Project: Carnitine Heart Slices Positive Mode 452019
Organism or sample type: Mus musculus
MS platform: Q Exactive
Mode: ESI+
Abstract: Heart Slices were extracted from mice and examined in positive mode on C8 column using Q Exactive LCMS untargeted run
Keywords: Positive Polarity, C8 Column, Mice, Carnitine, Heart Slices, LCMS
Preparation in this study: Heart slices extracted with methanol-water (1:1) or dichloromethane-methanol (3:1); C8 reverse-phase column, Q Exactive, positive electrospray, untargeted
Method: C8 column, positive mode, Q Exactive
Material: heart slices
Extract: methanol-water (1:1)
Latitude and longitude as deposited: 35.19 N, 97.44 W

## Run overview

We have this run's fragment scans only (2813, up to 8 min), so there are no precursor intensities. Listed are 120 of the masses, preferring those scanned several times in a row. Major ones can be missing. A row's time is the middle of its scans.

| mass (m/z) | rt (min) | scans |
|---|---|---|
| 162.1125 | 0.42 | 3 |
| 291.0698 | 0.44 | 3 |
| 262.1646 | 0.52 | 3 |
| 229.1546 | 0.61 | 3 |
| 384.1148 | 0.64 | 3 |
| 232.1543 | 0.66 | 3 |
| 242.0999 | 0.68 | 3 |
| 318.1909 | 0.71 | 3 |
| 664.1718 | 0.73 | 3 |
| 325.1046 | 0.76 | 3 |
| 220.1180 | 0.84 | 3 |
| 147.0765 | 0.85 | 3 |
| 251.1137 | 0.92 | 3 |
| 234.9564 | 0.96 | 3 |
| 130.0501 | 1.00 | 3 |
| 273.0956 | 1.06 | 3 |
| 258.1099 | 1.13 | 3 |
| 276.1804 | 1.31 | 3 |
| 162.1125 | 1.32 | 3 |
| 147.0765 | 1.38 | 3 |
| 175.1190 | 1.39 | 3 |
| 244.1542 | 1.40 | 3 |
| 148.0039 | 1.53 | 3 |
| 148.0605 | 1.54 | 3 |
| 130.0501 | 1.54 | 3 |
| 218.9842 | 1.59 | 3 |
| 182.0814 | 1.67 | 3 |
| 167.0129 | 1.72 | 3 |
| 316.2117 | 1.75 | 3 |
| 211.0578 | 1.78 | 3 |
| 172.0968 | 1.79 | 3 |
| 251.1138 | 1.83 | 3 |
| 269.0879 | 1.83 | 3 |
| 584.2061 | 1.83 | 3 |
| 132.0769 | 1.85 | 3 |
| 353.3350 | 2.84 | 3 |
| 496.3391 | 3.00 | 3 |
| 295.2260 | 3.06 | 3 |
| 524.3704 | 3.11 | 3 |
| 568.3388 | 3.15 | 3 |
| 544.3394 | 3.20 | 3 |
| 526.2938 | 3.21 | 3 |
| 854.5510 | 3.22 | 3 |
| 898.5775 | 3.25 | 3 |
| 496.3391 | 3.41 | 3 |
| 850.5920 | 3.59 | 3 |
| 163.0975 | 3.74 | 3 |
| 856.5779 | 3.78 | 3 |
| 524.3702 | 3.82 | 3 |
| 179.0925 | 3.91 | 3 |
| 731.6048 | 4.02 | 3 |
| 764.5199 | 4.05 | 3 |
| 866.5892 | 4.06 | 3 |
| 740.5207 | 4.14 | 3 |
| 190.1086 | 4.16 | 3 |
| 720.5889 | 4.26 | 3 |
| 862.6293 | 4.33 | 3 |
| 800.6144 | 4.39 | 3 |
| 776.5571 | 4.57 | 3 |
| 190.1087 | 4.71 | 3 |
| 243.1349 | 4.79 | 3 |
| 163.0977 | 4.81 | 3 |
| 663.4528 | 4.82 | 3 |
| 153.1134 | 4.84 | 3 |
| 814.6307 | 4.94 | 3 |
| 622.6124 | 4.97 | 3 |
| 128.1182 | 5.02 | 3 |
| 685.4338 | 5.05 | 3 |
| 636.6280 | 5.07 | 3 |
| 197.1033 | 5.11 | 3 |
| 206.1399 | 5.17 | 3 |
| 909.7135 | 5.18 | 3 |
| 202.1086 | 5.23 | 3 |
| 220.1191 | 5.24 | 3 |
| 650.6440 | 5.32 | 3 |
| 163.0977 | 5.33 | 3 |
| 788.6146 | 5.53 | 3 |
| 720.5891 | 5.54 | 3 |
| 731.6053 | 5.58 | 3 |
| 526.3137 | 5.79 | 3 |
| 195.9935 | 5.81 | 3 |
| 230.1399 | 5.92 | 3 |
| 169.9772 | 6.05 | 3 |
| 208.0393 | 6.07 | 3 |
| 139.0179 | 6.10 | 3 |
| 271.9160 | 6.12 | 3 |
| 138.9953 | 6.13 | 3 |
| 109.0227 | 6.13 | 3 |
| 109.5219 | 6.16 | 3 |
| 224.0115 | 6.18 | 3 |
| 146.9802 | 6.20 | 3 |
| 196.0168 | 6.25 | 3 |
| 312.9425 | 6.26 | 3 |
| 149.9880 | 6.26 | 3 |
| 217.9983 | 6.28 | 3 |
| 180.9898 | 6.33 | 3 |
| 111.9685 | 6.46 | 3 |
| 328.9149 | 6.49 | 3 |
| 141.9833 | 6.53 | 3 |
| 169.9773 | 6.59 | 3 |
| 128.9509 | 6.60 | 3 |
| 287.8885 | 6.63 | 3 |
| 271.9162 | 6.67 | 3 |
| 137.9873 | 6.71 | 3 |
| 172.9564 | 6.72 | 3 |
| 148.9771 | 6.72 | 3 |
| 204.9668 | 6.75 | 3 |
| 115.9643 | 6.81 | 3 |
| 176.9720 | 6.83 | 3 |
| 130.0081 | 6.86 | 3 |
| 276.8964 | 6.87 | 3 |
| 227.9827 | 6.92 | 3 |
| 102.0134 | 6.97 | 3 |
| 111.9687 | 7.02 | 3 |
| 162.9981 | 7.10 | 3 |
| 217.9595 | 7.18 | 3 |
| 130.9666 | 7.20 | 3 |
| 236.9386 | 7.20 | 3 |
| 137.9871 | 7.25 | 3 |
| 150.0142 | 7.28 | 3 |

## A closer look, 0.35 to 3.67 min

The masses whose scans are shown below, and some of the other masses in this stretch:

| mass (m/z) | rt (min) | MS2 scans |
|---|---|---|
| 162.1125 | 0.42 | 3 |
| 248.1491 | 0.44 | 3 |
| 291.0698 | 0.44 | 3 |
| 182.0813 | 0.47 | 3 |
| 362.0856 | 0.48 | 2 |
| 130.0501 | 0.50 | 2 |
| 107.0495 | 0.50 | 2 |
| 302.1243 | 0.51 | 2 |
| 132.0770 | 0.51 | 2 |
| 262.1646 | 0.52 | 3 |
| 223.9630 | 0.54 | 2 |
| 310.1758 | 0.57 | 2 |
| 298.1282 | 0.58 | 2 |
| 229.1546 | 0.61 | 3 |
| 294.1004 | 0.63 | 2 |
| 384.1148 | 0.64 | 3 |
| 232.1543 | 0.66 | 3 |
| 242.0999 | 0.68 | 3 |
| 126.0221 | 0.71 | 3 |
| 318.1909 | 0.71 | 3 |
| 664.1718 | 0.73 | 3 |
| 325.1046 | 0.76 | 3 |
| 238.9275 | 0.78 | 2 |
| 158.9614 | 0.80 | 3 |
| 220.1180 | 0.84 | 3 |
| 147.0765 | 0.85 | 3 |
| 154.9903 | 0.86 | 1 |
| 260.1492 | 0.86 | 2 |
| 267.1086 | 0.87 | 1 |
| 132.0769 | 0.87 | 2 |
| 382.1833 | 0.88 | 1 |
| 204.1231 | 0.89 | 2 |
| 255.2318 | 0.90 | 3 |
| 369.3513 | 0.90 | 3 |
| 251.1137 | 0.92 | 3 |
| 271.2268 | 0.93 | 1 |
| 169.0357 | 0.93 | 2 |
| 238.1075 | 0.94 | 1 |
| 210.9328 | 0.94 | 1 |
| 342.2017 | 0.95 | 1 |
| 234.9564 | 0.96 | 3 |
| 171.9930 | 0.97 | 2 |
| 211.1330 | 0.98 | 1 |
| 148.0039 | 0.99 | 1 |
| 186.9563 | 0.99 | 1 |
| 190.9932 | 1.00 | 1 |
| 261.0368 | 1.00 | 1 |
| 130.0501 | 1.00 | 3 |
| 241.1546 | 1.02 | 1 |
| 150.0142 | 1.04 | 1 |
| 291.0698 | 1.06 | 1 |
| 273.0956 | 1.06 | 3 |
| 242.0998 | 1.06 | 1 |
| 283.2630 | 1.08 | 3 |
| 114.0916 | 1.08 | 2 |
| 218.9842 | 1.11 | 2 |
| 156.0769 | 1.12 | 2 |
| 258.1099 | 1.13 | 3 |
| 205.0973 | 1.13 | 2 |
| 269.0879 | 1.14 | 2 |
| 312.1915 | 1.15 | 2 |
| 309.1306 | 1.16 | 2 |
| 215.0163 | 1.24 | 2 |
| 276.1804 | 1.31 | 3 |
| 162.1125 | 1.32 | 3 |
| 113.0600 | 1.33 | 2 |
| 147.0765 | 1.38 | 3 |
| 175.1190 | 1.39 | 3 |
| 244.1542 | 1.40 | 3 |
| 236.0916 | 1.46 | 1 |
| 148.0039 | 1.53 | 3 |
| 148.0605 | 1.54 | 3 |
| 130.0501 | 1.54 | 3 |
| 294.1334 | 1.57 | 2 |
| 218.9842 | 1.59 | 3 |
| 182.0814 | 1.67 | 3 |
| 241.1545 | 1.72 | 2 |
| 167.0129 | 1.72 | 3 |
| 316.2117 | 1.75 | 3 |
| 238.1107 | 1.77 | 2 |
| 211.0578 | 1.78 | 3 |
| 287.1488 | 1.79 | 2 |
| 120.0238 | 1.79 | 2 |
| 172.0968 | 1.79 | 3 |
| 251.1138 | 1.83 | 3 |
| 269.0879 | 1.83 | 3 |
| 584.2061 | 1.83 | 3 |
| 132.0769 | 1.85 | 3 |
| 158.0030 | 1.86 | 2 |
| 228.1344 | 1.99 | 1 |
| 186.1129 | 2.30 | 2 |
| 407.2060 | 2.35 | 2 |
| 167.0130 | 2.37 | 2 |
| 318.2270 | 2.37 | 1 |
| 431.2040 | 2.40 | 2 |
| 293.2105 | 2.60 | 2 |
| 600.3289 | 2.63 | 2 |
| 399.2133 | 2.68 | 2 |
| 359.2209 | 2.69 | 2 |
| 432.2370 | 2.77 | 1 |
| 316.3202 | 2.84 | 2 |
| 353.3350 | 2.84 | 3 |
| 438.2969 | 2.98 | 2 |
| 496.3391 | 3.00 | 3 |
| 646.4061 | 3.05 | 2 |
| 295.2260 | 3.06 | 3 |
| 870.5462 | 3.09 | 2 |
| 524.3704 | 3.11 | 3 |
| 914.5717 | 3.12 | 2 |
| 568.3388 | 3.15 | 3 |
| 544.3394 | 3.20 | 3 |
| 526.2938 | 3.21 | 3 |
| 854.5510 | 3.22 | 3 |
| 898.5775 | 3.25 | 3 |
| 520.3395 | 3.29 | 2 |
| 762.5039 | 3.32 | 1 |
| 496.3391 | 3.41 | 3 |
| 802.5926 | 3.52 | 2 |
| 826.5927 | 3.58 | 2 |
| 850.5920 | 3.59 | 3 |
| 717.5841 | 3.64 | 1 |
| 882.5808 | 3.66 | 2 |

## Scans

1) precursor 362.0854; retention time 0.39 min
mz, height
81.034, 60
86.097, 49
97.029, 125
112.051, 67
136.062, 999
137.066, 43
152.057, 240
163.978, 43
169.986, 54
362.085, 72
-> C11H17N5O7P+; most likely C11H16N5O7P as [M+H]+. No structure assigned. Estimated probability 0.95.
Peaks: 81.034 C5H5O+; 86.097 C5H12N+; 97.029 C5H5O2+; 112.051 C4H6N3O+; 362.085 precursor

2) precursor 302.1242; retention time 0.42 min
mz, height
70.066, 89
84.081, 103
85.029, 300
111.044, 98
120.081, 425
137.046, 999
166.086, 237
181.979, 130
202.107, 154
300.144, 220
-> Low-mass fragments fit 120.081 C8H10N+, 85.029 C4H5O2+, 84.081 C5H10N+, 70.066 C4H8N+. Tentative formulas, best first: C14H24NO2S2+ 0.21.

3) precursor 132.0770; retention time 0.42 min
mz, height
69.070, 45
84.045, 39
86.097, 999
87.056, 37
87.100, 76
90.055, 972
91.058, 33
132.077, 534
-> The ion is C4H10N3O2+. May be an in-source fragment.

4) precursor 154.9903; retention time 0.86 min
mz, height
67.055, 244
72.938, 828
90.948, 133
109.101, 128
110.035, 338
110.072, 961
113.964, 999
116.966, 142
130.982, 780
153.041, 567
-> Probably not a sample metabolite as such: iron adduct ion, FeC4H7N2O+. A better scan would help confirm this. Estimated probability 0.92.

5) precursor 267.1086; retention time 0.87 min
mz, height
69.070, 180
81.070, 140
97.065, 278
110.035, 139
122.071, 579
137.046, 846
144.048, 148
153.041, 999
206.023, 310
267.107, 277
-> C11H15N4O4+; most likely C11H14N4O4 as [M+H]+. No structure assigned. Estimated probability 0.74.
Peaks: 69.070 C5H9+; 81.070 C6H9+; 97.065 C6H9O+; 110.035 C4H4N3O+; 122.071 C6H8N3+; 137.046 C5H5N4O+; 153.041 C5H5N4O2+; 267.107 precursor

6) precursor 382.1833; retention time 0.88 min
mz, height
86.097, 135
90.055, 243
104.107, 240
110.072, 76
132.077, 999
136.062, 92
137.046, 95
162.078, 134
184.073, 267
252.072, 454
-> Low-mass fragments fit 110.072 C5H8N3+, 104.107 C5H14NO+, 90.055 C3H8NO2+, 86.097 C5H12N+.

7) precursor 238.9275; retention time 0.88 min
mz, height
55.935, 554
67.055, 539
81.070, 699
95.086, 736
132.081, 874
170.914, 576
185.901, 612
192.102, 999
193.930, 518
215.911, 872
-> Likely inorganic or metal-containing ion. A better scan would help confirm this. Estimated probability 0.78.

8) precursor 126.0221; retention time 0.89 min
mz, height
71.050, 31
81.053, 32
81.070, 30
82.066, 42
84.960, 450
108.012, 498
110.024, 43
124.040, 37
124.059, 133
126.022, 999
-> [M+H]+ of C2H7NO3S: Taurine, NCCS(=O)(=O)O.

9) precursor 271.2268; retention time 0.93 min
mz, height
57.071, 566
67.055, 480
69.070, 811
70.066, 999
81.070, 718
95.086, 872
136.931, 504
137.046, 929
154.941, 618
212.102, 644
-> Low-mass fragments fit 95.086 C7H11+, 81.070 C6H9+, 70.066 C4H8N+, 69.070 C5H9+, 67.055 C5H7+, 57.071 C4H9+.

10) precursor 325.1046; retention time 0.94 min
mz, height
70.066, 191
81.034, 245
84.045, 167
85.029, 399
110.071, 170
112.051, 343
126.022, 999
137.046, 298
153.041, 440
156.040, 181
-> Low-mass fragments fit 112.051 C4H6N3O+, 110.071 C5H8N3+, 85.029 C4H5O2+, 84.045 C4H6NO+, 81.034 C5H5O+, 70.066 C4H8N+.

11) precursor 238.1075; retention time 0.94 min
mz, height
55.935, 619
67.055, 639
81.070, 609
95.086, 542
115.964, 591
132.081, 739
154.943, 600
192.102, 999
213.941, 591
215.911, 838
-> Ion formula probably C12H16NO4+. Much of the strong signal is not assigned to this ion.

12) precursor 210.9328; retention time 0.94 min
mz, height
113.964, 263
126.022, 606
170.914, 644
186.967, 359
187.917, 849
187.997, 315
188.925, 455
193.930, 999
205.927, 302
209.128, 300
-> Not annotated.

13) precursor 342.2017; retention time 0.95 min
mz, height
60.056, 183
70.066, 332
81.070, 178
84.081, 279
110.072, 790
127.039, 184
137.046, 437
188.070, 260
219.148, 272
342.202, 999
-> Ion formula probably C16H28N3O5+. The call may need more than this one scan. Estimated probability 0.64.
Peaks: 70.066 C4H8N+; 81.070 C6H9+; 84.081 C5H10N+; 110.072 C5H8N3+; 127.039 C6H7O3+; 137.046 C4H9O5+; 342.202 precursor

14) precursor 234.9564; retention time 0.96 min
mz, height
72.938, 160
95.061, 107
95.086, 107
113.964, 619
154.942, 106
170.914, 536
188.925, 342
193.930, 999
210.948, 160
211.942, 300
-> Likely inorganic or metal-containing ion. Estimated probability 0.80.

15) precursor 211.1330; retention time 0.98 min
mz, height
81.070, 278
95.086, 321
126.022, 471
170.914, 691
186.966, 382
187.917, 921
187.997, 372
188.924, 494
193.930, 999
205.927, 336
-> Low-mass fragments fit 95.086 C7H11+, 81.070 C6H9+.

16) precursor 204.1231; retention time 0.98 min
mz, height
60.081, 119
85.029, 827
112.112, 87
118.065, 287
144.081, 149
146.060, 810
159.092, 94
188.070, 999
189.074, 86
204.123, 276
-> The ion is C9H18NO4+. Much of the strong signal is not assigned to this ion.

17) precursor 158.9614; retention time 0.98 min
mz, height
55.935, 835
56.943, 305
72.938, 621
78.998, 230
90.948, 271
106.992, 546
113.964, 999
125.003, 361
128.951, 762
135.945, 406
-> Likely salt cluster ion. Estimated probability 0.80.

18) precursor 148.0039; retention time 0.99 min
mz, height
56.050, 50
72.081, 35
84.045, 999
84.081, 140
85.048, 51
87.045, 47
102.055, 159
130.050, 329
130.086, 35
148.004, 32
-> Ion formula probably C2H7NNaO3S+. The call may need more than this one scan. Much of the strong signal is not assigned to this ion.

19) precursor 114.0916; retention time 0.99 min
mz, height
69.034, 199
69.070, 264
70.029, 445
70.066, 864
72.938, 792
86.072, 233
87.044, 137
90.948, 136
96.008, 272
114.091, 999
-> C6H12NO+; most likely C6H11NO as [M+H]+. No structure assigned. Estimated probability 0.86.
Peaks: 69.034 C4H5O+ (C2H7N lost); 69.070 C5H9+ (CH3NO lost); 70.029 C3H4NO+ (C3H8 lost); 70.066 C4H8N+ (C2H4O lost); 114.091 precursor
Chance of each structure: Aminocaproic acid, NCCCCCC(=O)O as [M+H-H2O]+: 0.07; 2,4,5-trimethyl-2,5-dihydro-1,3-oxazole, CC1=NC(C)OC1C as [M+H]+: 0.04; 2-[[(1E)-buta-1,3-dienyl]amino]ethanol, C=CC=CNCCO as [M+H]+: 0.03; other: 0.86

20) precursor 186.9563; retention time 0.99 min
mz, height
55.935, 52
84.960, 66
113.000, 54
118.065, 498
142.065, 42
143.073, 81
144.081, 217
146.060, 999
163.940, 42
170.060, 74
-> Likely inorganic or metal-containing ion. A better scan would help confirm this. Estimated probability 0.78.

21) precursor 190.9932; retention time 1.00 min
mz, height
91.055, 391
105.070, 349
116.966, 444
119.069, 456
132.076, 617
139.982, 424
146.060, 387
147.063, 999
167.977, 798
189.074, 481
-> Likely inorganic or metal-containing ion. A better scan would help confirm this. Estimated probability 0.78.

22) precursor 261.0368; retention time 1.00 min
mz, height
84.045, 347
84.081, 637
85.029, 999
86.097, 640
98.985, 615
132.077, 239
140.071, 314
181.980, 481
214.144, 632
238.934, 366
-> Losses from the precursor: C6H10O5 to 98.985. Low-mass fragments fit 85.029 C4H5O2+, 84.081 C5H10N+, 84.045 C4H6NO+.

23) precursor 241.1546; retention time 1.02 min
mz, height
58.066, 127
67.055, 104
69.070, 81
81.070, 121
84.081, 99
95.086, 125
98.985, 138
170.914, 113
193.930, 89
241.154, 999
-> Ion formula probably C12H21N2O3+. The call may need more than this one scan. Estimated probability 0.68.
Peaks: 58.066 C3H8N+; 67.055 C5H7+; 69.070 C5H9+; 81.070 C6H9+; 84.081 C5H10N+; 95.086 C7H11+; 241.154 precursor

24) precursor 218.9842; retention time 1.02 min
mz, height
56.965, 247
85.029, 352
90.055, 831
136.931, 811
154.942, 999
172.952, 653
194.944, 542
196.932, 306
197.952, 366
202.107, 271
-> Likely inorganic or metal-containing ion. Estimated probability 0.80.

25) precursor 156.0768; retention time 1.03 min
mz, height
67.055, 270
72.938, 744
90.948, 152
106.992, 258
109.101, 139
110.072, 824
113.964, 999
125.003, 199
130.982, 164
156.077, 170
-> The ion is C6H10N3O2+. Much of the strong signal is not assigned to this ion.

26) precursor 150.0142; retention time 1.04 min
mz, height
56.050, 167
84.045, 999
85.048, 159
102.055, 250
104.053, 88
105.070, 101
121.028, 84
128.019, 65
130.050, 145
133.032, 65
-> No confident match or formula.

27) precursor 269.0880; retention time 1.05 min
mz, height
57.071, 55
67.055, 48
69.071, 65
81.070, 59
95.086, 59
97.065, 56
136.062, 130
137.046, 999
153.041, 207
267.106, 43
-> Likely Inosine, O=c1nc[nH]c2c1ncn2C1OC(CO)C(O)C1O (C10H12N4O5, [M+H]+). Estimated probability 0.73.
Peaks: 57.071 C4H9+; 67.055 C5H7+; 69.071 C5H9+; 81.070 C6H9+; 95.086 C7H11+; 97.065 C6H9O+; 136.062 C4H10NO4+; 137.046 C5H5N4O+; 153.041 C5H5N4O2+
Chance of each structure for C10H12N4O5 [M+H]+: Inosine, O=c1nc[nH]c2c1ncn2C1OC(CO)C(O)C1O: 0.73; Allopurinol riboside, OCC1OC(n2ncc3c(O)ncnc32)C(O)C1O: 0.06; other: 0.21

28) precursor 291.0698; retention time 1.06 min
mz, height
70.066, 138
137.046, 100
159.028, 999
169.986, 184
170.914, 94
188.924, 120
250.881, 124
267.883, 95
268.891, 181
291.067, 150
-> Elutes with scan 27, and the two masses fit one molecule, C10H12N4O5, as [M+H]+ there and [M+Na]+ here. [M+Na]+ of C10H12N4O5; a weak lead is Inosine, O=c1nc[nH]c2c1ncn2C1OC(CO)C(O)C1O or something close to it. Estimated probability 0.63.
Peaks: 70.066 C4H8N+; 137.046 C5H5N4O+; 159.028 C5H4N4NaO+
Chance of each structure for C10H12N4O5 [M+Na]+: Inosine, O=c1nc[nH]c2c1ncn2C1OC(CO)C(O)C1O: 0.23; O=C1N=CN=C2C1C=NN2C1OC(CO)C(O)C1O: 0.05; other: 0.72

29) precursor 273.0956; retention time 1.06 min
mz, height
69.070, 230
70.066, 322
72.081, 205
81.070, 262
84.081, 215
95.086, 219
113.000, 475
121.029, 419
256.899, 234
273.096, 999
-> Ion formula probably C11H14N4NaO3+. Another ion of the same compound would help confirm this. Estimated probability 0.54.
Peaks: 69.070 C5H9+; 70.066 C4H8N+; 72.081 C4H10N+; 81.070 C6H9+; 84.081 C5H10N+; 95.086 C7H11+; 121.029 C7H5O2+; 273.096 precursor

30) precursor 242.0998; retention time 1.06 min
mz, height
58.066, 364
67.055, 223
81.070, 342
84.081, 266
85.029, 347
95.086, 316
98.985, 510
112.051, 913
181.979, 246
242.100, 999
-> Ion formula probably C9H17NNaO5+. Another ion of the same compound would help confirm this. Estimated probability 0.64.
Peaks: 58.066 C3H8N+; 67.055 C5H7+; 81.070 C6H9+; 84.081 C5H10N+; 85.029 C4H5O2+; 95.086 C7H11+; 242.100 precursor

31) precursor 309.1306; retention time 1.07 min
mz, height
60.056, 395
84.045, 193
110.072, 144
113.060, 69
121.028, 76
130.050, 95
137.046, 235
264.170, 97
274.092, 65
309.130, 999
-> Ion formula probably C11H21N2O8+. A better scan would help confirm this. Estimated probability 0.57.
Peaks: 84.045 C4H6NO+; 113.060 C6H9O2+; 121.028 C7H5O2+; 130.050 C5H8NO3+; 137.046 C4H9O5+; 274.092 C11H16NO7+ (H2O + NH3 lost); 309.130 precursor

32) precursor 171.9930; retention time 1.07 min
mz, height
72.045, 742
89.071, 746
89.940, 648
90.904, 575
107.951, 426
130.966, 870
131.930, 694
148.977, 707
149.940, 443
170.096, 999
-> Likely inorganic or metal-containing ion. A better scan would help confirm this. Estimated probability 0.78.

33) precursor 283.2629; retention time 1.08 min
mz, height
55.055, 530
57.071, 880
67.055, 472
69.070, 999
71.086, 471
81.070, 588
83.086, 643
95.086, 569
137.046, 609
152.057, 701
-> Low-mass fragments fit 95.086 C7H11+, 83.086 C6H11+, 81.070 C6H9+, 71.086 C5H11+, 69.070 C5H9+, 67.055 C5H7+, 57.071 C4H9+, 55.055 C4H7+.

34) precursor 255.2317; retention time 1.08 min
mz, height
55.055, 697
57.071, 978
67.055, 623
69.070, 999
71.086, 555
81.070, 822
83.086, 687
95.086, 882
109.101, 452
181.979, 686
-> Low-mass fragments fit 109.101 C8H13+, 95.086 C7H11+, 83.086 C6H11+, 81.070 C6H9+, 71.086 C5H11+, 69.070 C5H9+, 67.055 C5H7+, 57.071 C4H9+, 55.055 C4H7+.

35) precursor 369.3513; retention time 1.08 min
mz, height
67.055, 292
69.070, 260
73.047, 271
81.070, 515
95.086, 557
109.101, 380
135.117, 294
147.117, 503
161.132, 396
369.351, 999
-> Low-mass fragments fit 161.132 C12H17+, 147.117 C11H15+, 135.117 C10H15+, 109.101 C8H13+, 95.086 C7H11+, 81.070 C6H9+, 69.070 C5H9+, 67.055 C5H7+.

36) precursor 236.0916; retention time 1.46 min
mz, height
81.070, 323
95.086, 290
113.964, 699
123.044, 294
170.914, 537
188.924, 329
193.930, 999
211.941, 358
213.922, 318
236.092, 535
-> Low-mass fragments fit 95.086 C7H11+, 81.070 C6H9+.

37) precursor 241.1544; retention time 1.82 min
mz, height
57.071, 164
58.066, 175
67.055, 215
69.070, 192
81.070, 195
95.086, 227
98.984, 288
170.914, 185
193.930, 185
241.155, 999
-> Ion formula probably C12H21N2O3+. Another ion of the same compound would help confirm this. Estimated probability 0.75.
Peaks: 57.071 C4H9+; 58.066 C3H8N+; 67.055 C5H7+; 69.070 C5H9+; 81.070 C6H9+; 95.086 C7H11+; 241.155 precursor

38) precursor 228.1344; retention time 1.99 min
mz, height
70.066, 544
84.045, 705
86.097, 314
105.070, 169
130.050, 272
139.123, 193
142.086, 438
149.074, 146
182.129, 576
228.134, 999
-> Ion formula probably C10H18N3O3+. The call may need more than this one scan. Estimated probability 0.81.
Peaks: 70.066 C4H8N+; 84.045 C4H6NO+; 86.097 C5H12N+; 105.070 C8H9+; 130.050 C5H8NO3+ (C5H10N2 lost); 139.123 C8H15N2+ (C2H3NO3 lost); 142.086 C7H12NO2+ (C3H6N2O lost); 182.129 C9H16N3O+ (CH2O2 lost); 228.134 precursor

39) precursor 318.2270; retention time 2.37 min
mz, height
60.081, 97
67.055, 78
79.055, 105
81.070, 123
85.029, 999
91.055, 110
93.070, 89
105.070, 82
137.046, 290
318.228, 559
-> acylcarnitine; CAR 9:0;O; C16H31NO5; [M+H]+.
Peaks: 60.081 C3H10N+; 67.055 C5H7+; 79.055 C6H7+; 81.070 C6H9+; 85.029 C4H5O2+; 91.055 C7H7+; 93.070 C7H9+; 105.070 C8H9+; 137.046 C4H9O5+; 318.228 precursor

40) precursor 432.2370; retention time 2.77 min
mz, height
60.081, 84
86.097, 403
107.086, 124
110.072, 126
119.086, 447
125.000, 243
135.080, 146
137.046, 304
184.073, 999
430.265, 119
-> Low-mass fragments fit 119.086 C9H11+, 110.072 C5H8N3+, 107.086 C8H11+, 86.097 C5H12N+, 60.081 C3H10N+.

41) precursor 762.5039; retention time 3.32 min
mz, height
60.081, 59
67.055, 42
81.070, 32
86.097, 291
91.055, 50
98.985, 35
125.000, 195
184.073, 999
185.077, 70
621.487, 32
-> Ion formula probably C41H74NNaO8P+. Estimated probability 0.86. Class: Glycerophospholipids. Another ion of the same compound would help confirm this.
Peaks: 60.081 C3H10N+; 67.055 C5H7+; 86.097 C5H12N+; 91.055 C7H7+

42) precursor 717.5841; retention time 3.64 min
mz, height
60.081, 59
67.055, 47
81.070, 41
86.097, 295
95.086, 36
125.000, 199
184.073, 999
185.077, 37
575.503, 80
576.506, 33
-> A weak lead: SM 35:1;O2, C40H82N2O6P, [M]+. Estimated probability 0.53.
Peaks: 60.081 C3H10N+; 67.055 C5H7+; 81.070 C6H9+; 86.097 C5H12N+; 125.000 C2H6O4P+

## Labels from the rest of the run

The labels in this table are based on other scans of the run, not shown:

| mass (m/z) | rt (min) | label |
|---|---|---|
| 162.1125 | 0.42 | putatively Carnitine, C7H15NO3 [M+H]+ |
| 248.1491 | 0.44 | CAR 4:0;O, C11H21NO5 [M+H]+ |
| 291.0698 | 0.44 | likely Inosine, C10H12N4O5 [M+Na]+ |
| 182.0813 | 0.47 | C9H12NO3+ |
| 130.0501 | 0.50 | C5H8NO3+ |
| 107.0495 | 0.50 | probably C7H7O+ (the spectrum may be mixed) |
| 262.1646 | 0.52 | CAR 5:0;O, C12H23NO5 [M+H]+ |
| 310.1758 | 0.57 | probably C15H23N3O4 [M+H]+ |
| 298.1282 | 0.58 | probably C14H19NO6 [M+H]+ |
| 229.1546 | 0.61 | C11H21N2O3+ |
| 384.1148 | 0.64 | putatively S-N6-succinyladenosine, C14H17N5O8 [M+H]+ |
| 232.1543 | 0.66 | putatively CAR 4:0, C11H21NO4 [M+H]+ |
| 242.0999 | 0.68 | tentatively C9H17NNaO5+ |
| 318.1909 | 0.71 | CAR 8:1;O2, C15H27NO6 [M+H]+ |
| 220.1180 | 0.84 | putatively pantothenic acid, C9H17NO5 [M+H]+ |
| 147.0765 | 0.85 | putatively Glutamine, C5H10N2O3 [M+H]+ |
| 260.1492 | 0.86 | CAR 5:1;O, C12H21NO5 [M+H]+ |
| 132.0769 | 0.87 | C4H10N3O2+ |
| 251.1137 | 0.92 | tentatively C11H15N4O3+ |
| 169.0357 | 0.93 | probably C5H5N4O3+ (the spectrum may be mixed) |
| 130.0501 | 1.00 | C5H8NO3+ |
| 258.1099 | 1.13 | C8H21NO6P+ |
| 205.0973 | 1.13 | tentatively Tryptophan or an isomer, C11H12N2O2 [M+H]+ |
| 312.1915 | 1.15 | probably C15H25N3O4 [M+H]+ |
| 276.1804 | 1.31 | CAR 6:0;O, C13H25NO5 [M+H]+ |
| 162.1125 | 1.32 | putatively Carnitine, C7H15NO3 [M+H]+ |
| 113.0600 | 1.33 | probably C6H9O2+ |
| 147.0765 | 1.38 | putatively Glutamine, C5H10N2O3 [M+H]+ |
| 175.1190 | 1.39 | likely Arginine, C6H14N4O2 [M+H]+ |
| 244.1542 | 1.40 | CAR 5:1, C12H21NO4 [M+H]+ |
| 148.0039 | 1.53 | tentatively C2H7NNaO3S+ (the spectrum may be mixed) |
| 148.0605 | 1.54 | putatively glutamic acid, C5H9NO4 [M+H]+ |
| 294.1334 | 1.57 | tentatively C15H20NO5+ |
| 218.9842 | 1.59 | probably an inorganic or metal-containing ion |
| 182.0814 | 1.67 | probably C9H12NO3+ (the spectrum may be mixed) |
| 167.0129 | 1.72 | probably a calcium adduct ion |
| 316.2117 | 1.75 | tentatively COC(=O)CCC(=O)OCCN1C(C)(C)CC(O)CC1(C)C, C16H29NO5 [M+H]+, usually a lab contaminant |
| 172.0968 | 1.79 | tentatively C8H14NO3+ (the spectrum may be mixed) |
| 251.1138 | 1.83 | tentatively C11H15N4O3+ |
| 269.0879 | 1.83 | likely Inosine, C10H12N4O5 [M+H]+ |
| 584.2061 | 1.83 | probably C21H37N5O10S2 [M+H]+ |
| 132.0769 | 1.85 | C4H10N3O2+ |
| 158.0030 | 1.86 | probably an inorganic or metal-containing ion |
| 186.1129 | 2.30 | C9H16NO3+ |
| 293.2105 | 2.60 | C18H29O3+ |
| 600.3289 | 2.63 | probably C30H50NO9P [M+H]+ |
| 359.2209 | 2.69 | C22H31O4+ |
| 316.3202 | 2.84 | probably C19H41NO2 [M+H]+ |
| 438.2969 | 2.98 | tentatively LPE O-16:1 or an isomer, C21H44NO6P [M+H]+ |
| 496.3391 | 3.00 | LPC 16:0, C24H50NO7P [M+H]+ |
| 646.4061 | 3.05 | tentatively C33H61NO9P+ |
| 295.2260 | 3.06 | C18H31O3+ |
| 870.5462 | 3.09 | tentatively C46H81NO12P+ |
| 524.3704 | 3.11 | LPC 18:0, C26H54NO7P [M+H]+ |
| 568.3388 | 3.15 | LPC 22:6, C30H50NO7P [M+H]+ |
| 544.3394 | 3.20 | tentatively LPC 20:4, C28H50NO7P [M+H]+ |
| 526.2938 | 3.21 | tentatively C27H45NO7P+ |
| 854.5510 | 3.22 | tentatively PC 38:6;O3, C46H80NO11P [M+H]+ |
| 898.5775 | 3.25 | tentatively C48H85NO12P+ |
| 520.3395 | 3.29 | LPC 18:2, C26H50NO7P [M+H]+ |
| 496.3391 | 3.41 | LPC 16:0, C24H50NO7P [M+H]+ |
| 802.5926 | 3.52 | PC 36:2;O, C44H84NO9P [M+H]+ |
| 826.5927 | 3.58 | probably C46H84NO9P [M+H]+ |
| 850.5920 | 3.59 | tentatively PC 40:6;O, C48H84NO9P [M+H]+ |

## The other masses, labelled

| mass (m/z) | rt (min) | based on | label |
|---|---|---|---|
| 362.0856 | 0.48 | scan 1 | probably C11H16N5O7P [M+H]+ |
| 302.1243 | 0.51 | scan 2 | unassigned |
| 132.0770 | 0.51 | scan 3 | probably C4H10N3O2+ |
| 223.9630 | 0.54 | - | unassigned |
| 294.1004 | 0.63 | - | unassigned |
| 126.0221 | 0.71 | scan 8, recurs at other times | likely Taurine, C2H7NO3S [M+H]+ (perhaps background, or a peak's tail) |
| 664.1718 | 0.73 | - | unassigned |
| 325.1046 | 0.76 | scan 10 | unassigned |
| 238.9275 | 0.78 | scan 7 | probably an inorganic or metal-containing ion |
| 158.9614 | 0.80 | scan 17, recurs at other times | probably a salt cluster ion (perhaps background, or a peak's tail) |
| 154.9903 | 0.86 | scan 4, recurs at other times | probably an iron adduct ion (perhaps background, or a peak's tail) |
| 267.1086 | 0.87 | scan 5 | probably C11H14N4O4 [M+H]+ |
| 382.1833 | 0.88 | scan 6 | unassigned |
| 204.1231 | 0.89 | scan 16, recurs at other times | probably C9H18NO4+ (the spectrum may be mixed) (perhaps background, or a peak's tail) |
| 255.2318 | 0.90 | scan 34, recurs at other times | unassigned (perhaps background, or a peak's tail) |
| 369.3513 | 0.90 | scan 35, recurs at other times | unassigned (perhaps background, or a peak's tail) |
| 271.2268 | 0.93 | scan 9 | unassigned |
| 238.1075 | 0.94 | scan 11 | tentatively C12H16NO4+ (the spectrum may be mixed) |
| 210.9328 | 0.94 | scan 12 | unassigned |
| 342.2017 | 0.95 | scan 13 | tentatively C16H28N3O5+ |
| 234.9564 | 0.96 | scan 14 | probably an inorganic or metal-containing ion |
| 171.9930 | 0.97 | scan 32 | probably an inorganic or metal-containing ion |
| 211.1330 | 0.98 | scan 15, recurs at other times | unassigned (perhaps background, or a peak's tail) |
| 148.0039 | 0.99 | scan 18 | tentatively C2H7NNaO3S+ (the spectrum may be mixed) |
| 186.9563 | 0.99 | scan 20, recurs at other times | probably an inorganic or metal-containing ion (perhaps background, or a peak's tail) |
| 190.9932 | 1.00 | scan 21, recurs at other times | probably an inorganic or metal-containing ion (perhaps background, or a peak's tail) |
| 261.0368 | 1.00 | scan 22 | unassigned |
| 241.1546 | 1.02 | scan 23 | tentatively C12H21N2O3+ |
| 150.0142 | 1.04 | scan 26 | unassigned |
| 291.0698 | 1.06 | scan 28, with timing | probably [M+Na]+ of the molecule that gives 269.0879 (likely Inosine) |
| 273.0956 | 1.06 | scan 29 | tentatively C11H14N4NaO3+ |
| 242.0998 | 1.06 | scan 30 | tentatively C9H17NNaO5+ |
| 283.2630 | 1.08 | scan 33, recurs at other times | unassigned (perhaps background, or a peak's tail) |
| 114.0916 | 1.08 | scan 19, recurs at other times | probably C6H11NO [M+H]+ (perhaps background, or a peak's tail) |
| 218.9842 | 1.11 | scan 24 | probably an inorganic or metal-containing ion |
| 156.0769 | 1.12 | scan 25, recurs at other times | probably C6H10N3O2+ (the spectrum may be mixed) (perhaps background, or a peak's tail) |
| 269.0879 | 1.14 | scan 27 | likely Inosine, C10H12N4O5 [M+H]+ |
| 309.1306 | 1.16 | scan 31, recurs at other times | tentatively C11H21N2O8+ (perhaps background, or a peak's tail) |
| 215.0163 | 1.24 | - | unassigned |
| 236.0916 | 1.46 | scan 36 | unassigned |
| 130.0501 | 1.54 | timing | probably [M+H-H2O]+ of the molecule that gives 148.0605 (putatively glutamic acid) |
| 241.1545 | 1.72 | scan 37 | tentatively C12H21N2O3+ |
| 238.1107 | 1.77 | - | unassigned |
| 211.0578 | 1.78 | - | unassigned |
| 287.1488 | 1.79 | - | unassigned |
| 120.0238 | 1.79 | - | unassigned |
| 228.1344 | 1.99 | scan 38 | tentatively C10H18N3O3+ |
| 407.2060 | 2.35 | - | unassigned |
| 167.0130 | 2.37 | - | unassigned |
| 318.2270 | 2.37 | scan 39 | CAR 9:0;O, C16H31NO5 [M+H]+ |
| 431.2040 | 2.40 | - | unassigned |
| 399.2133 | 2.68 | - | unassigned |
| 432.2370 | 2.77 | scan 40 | unassigned |
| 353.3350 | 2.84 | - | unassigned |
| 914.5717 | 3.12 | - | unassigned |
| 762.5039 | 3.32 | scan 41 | tentatively C41H74NNaO8P+ |
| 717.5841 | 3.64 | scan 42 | tentatively SM 35:1;O2, C40H82N2O6P [M]+ |
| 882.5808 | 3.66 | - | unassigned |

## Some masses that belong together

- At 1.14 min, 2 masses probably come from one molecule, likely Inosine (C10H12N4O5): 269.0879 [M+H]+ and 291.0698 [M+Na]+.
- At 1.54 min, 2 masses probably come from one molecule, putatively glutamic acid (C5H9NO4): 148.0605 [M+H]+ and 130.0501 [M+H-H2O]+.